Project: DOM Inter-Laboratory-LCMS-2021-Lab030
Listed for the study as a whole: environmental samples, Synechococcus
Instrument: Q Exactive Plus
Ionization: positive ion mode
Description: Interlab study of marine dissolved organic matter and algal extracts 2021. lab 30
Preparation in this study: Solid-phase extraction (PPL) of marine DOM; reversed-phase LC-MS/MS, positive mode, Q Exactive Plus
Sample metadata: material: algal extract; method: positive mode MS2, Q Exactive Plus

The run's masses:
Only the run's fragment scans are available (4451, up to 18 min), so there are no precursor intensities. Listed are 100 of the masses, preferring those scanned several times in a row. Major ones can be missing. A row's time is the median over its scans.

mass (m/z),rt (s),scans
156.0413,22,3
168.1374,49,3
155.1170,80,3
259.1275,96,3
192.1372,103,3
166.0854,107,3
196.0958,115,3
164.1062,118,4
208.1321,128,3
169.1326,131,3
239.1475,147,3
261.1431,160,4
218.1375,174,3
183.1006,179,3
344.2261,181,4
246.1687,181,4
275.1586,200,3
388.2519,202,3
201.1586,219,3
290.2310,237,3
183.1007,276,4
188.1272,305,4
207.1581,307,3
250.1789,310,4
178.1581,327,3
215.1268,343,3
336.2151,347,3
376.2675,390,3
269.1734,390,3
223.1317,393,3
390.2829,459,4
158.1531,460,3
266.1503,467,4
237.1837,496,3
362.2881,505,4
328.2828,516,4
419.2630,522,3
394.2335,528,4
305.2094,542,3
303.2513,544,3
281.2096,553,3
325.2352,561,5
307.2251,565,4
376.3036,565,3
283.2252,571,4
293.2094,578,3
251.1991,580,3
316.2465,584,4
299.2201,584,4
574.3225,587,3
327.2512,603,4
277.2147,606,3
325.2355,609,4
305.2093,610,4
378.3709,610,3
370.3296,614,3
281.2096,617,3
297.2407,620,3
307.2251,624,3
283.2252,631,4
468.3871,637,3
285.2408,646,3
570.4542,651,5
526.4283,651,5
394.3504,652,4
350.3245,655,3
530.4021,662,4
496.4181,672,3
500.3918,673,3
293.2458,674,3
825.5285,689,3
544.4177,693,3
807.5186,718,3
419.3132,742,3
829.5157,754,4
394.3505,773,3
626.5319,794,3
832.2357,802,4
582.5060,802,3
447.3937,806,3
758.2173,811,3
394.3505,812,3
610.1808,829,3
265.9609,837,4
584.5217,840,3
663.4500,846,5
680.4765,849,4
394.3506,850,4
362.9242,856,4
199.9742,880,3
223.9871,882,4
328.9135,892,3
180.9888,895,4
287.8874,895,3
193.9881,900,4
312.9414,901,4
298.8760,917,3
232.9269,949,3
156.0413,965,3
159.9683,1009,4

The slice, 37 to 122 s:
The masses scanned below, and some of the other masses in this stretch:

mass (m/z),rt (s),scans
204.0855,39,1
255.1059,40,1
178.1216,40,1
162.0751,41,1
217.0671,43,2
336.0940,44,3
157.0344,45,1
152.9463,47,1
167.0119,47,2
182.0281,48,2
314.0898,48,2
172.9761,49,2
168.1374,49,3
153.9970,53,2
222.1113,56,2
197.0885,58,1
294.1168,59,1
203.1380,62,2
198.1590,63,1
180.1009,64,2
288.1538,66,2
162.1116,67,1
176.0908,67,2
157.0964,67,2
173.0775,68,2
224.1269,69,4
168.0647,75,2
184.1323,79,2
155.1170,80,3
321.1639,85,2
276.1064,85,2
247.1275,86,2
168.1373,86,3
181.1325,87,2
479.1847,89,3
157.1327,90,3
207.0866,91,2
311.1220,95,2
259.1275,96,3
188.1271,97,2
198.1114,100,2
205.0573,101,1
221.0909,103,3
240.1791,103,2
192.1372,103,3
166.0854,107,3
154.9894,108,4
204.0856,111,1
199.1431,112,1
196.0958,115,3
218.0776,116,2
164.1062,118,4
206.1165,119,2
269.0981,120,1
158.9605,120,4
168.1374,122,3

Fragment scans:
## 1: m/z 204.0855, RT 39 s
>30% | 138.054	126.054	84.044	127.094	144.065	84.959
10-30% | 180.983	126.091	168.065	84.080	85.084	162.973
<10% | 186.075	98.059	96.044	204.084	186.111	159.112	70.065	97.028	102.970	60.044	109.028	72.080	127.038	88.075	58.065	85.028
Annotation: Likely N-acetylglucosamine, CC(=O)NC1C(O)OC(CO)C(O)C1O or a close isomer (C8H15NO6, [M+H-H2O]+). Likely class: Organooxygen compounds.
Annotated peaks: 70.065 C4H8N+; 84.044 C4H6NO+; 84.080 C5H10N+; 96.044 C5H6NO+; 98.059 C5H8NO+; 126.054 C6H8NO2+ (C2H6O3 lost); 126.091 C7H12NO+ (CH2O4 lost); 138.054 C7H8NO2+; 144.065 C6H10NO3+ (C2H4O2 lost); 168.065 C8H10NO3+ (2 H2O lost); 186.075 C8H12NO4+ (H2O lost); 204.084 precursor
Ranked candidates for C8H15NO6 [M+H-H2O]+: N-acetylglucosamine, CC(=O)NC1C(O)OC(CO)C(O)C1O: 0.41; N-Acetyl-D-Mannosamine, CC(=O)NC(C=O)C(O)C(O)C(O)CO: 0.05; CC(=O)NC1C(O)C(O)OC(CO)C1O: 0.04; not listed: 0.50

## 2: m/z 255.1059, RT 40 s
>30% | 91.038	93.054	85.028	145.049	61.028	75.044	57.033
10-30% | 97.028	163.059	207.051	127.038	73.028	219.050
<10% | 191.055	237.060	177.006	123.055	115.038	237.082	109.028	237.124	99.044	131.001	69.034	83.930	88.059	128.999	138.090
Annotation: [M+H]+ of C9H18O8; a weak lead is OCC(O)COC1OC(CO)C(O)C(O)C1O or something close to it.
Annotated peaks: 57.033 C3H5O+; 61.028 C2H5O2+; 73.028 C3H5O2+; 75.044 C3H7O2+; 85.028 C4H5O2+; 91.038 C3H7O3+; 93.054 C3H9O3+; 97.028 C5H5O2+; 115.038 C5H7O3+; 127.038 C6H7O3+; 145.049 C6H9O4+; 163.059 C6H11O5+ (C3H8O3 lost)

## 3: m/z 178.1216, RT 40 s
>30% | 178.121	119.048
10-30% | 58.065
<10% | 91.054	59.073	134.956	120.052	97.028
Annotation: Ion formula C11H16NO+; adduct and structure open. Likely class: Benzene and substituted derivatives.
Annotated peaks: 58.065 C3H8N+; 91.054 C7H7+ (C4H9NO lost); 119.048 C8H7O+ (C3H9N lost); 178.121 precursor
Ranked candidates for C11H16NO [M]+: (3-formylphenyl)methyl-trimethylazanium, C[N+](C)(C)Cc1cccc(C=O)c1: 0.18; (2-formylphenyl)methyl-trimethylazanium, C[N+](C)(C)Cc1ccccc1C=O: 0.18; trimethyl(phenacyl)azanium, C[N+](C)(C)CC(=O)c1ccccc1: 0.16; (4-formylphenyl)methyl-trimethylazanium, C[N+](C)(C)Cc1ccc(C=O)cc1: 0.04; not listed: 0.44

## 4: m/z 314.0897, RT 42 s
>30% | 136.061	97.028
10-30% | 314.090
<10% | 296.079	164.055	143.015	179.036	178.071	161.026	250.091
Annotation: Level 2: 5'-Deoxy-5'-(methylsulfinyl)adenosine | C11H15N5O4S | [M+H]+ | CS(=O)CC1OC(n2cnc3c(N)ncnc32)C(O)C1O.
Annotated peaks: 97.028 C5H5O2+; 136.061 C5H6N5+ protonated adenine; 143.015 C6H7O2S+; 164.055 C6H6N5O+; 178.071 C7H8N5O+; 314.090 precursor

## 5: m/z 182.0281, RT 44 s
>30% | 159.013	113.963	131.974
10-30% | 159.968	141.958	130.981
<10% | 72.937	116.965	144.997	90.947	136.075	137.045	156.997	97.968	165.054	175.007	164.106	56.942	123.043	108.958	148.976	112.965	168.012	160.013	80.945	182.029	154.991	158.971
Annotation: No formula scored well. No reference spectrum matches.

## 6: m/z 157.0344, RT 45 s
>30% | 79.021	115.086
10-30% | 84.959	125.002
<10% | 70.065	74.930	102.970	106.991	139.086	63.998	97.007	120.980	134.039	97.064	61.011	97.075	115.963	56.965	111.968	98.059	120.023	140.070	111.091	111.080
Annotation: Ion formula probably C4H13O2S2+. This spectrum alone may not be enough to confirm it.
Annotated peaks: 79.021 C2H7OS+ (C2H6OS lost)

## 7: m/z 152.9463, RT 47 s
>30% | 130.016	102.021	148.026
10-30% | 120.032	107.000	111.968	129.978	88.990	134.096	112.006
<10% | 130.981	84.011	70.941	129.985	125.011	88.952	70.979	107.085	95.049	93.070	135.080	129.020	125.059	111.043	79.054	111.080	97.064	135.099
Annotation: No formula scored well. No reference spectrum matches.

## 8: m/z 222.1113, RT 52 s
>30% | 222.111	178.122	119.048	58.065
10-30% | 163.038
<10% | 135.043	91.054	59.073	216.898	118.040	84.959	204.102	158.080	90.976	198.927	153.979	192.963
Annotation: Ion formula C12H16NO3+; adduct and structure open.
Annotated peaks: 58.065 C3H8N+; 91.054 C7H7+; 119.048 C8H7O+; 135.043 C8H7O2+ (C4H9NO lost); 163.038 C9H7O3+ (C3H9N lost); 178.122 C11H16NO+ (CO2 lost); 222.111 precursor
Ranked candidates for C12H16NO3 [M]+: C[N+](C)(C)CC(=O)c1ccc(C(=O)O)cc1 (in silico): 0.09; C[N+](C)(C)C(C(=O)O)C(=O)c1ccccc1 (in silico): 0.07; not listed: 0.84

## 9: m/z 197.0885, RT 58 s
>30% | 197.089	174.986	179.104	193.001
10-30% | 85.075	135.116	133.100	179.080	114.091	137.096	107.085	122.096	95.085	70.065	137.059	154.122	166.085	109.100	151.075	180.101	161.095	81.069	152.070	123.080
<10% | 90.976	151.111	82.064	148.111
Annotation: By mass alone: 137.096 C9H13O+, 114.091 C6H12NO+, 85.075 C4H9N2+, 82.064 C5H8N+, 70.065 C4H8N+. Commonly read as 70.065 (proline immonium), though other structures fit. No formula scored well. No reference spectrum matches.

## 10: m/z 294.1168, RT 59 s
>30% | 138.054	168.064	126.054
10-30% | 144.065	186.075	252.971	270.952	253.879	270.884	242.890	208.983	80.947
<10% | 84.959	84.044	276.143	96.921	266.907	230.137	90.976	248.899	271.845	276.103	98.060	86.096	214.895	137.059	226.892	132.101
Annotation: [M+H]+ of C11H19NO8; a weak lead is N-Acetylmuramic Acid, CC(=O)NC1C(O)OC(CO)C(O)C1OC(C)C(=O)O or something close to it.
Annotated peaks: 84.044 C4H6NO+; 86.096 C5H12N+; 98.060 C5H8NO+; 126.054 C6H8NO2+; 138.054 C7H8NO2+; 144.065 C6H10NO3+; 168.064 C8H10NO3+; 186.075 C8H12NO4+
Ranked candidates for C11H19NO8 [M+H]+: N-Acetylmuramic Acid, CC(=O)NC1C(O)OC(CO)C(O)C1OC(C)C(=O)O: 0.18; not listed: 0.82

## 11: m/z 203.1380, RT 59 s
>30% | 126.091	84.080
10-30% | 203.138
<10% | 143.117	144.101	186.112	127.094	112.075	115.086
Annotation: Ion formula C9H19N2O3+; adduct and structure open.
Annotated peaks: 84.080 C5H10N+; 126.091 C7H12NO+ (C2H7NO2 lost); 143.117 C7H15N2O+ (C2H4O2 lost); 144.101 C7H14NO2+ (C2H5NO lost); 203.138 precursor

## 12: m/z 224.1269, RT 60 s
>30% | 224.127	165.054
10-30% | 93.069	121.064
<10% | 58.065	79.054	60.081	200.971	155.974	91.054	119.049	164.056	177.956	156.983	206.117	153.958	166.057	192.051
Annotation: Ion formula C12H18NO3+; adduct and structure open.
Annotated peaks: 58.065 C3H8N+; 60.081 C3H10N+; 79.054 C6H7+; 91.054 C7H7+; 93.069 C7H9+; 119.049 C8H7O+; 121.064 C8H9O+; 165.054 C9H9O3+ (C3H9N lost); 224.127 precursor

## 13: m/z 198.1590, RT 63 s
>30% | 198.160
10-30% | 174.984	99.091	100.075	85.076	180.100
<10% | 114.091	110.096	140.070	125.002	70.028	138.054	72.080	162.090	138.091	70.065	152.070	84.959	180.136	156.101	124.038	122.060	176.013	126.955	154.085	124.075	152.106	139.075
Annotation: Ion formula C10H20N3O+; adduct and structure open. Another ion of the same compound would help confirm this.
Annotated peaks: 70.028 C3H4NO+; 70.065 C4H8N+; 72.080 C4H10N+; 85.076 C4H9N2+; 99.091 C5H11N2+ (C5H9NO lost); 100.075 C5H10NO+ (C5H10N2 lost); 110.096 C7H12N+ (C3H8N2O lost); 114.091 C6H12NO+ (C4H8N2 lost); 124.075 C7H10NO+ (C3H10N2 lost); 138.091 C8H12NO+ (C2H8N2 lost); 152.106 C9H14NO+ (CH6N2 lost); 198.160 precursor

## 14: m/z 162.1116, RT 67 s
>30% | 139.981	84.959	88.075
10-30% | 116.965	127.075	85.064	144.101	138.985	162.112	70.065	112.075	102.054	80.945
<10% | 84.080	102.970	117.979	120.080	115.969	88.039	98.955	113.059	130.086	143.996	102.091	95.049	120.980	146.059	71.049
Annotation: Ion formula probably C7H16NO3+.

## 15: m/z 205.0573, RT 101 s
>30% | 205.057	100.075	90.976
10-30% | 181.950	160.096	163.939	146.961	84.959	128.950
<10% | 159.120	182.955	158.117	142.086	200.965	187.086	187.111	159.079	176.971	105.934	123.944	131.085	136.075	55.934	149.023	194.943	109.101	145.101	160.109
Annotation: By mass alone: 136.075 C8H10NO+. No formula scored well. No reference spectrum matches.

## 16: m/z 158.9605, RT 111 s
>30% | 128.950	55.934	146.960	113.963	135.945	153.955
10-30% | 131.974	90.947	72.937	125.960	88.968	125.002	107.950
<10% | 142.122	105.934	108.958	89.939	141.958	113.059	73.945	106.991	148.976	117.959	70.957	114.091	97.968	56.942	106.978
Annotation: Likely inorganic or metal-containing ion.

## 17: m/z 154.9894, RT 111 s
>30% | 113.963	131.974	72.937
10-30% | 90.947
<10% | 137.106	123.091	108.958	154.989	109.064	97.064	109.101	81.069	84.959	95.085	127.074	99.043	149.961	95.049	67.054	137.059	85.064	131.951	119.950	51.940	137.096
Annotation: Likely inorganic or metal-containing ion.

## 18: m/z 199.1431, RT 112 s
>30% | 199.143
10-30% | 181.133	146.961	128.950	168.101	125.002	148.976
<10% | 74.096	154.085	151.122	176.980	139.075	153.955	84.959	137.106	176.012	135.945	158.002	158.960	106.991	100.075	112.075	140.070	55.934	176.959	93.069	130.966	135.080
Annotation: Ion formula probably C10H19N2O2+. This scan alone may not settle the call.

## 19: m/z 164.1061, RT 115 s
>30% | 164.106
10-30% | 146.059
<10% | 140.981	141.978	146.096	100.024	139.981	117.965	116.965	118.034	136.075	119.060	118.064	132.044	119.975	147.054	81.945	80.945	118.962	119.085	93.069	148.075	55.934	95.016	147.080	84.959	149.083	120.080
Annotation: Ion formula probably C10H14NO+.

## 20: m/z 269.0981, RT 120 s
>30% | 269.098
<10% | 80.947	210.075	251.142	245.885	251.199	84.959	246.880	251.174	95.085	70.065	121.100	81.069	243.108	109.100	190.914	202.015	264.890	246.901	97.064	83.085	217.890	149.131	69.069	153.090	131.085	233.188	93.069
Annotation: By mass alone: 153.090 C9H13O2+, 131.085 C10H11+, 109.100 C8H13+, 97.064 C6H9O+, 95.085 C7H11+, 93.069 C7H9+, 83.085 C6H11+, 81.069 C6H9+, 69.069 C5H9+. No formula scored well. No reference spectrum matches.

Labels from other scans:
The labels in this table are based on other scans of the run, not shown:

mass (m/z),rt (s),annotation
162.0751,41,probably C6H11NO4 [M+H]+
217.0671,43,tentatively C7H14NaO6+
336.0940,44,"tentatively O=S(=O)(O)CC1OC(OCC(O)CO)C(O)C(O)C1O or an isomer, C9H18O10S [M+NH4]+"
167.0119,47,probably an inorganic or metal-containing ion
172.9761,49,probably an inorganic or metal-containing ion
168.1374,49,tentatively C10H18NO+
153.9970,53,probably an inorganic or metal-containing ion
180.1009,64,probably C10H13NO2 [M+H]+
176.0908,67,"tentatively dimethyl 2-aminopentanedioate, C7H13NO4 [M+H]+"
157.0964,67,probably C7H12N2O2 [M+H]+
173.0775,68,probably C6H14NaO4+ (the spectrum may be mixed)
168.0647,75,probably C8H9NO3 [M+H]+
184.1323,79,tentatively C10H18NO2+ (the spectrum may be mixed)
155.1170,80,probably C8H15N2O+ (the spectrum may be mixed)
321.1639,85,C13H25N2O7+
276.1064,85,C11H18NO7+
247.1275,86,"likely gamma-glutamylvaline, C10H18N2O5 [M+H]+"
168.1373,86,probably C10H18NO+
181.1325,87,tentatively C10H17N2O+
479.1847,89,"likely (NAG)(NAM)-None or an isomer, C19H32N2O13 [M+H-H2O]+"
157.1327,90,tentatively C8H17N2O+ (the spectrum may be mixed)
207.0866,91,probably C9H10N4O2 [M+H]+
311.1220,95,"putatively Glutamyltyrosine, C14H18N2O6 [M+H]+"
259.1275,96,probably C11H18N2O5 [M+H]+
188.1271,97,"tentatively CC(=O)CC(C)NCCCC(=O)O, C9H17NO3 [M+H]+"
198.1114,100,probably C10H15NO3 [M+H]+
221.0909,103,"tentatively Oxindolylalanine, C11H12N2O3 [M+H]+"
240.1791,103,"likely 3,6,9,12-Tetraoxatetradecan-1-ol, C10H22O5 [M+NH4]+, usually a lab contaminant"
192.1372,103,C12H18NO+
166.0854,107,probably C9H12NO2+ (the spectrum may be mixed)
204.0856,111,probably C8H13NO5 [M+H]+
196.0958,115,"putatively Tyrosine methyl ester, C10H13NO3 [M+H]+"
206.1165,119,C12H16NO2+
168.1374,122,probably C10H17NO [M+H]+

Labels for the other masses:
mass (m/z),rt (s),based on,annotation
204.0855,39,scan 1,"likely N-acetylglucosamine or an isomer, C8H15NO6 [M+H-H2O]+"
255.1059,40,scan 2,"tentatively OCC(O)COC1OC(CO)C(O)C(O)C1O or an isomer, C9H18O8 [M+H]+"
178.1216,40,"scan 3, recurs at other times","C11H16NO+ (perhaps background, or a peak's tail)"
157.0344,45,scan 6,tentatively C4H13O2S2+
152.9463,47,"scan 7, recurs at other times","unknown (perhaps background, or a peak's tail)"
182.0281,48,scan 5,unknown
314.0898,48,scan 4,"putatively 5'-Deoxy-5'-(methylsulfinyl)adenosine, C11H15N5O4S [M+H]+"
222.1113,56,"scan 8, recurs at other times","C12H16NO3+ (perhaps background, or a peak's tail)"
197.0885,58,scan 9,unknown
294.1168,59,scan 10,"tentatively N-Acetylmuramic Acid or an isomer, C11H19NO8 [M+H]+"
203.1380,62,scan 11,C9H19N2O3+
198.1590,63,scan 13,probably C10H20N3O+
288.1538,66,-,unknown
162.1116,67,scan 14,tentatively C7H16NO3+
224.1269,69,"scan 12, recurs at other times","C12H18NO3+ (perhaps background, or a peak's tail)"
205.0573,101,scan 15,unknown
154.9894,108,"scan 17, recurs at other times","probably an inorganic or metal-containing ion (perhaps background, or a peak's tail)"
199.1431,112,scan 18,tentatively C10H19N2O2+
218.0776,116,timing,probably [M+Na]+ of the molecule that gives 196.0958 (putatively Tyrosine methyl ester)
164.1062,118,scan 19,tentatively C10H14NO+
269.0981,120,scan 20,unknown
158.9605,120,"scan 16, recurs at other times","probably an inorganic or metal-containing ion (perhaps background, or a peak's tail)"

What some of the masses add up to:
- At 115 s, 2 masses probably come from one molecule, putatively Tyrosine methyl ester (C10H13NO3): 196.0958 [M+H]+ and 218.0776 [M+Na]+.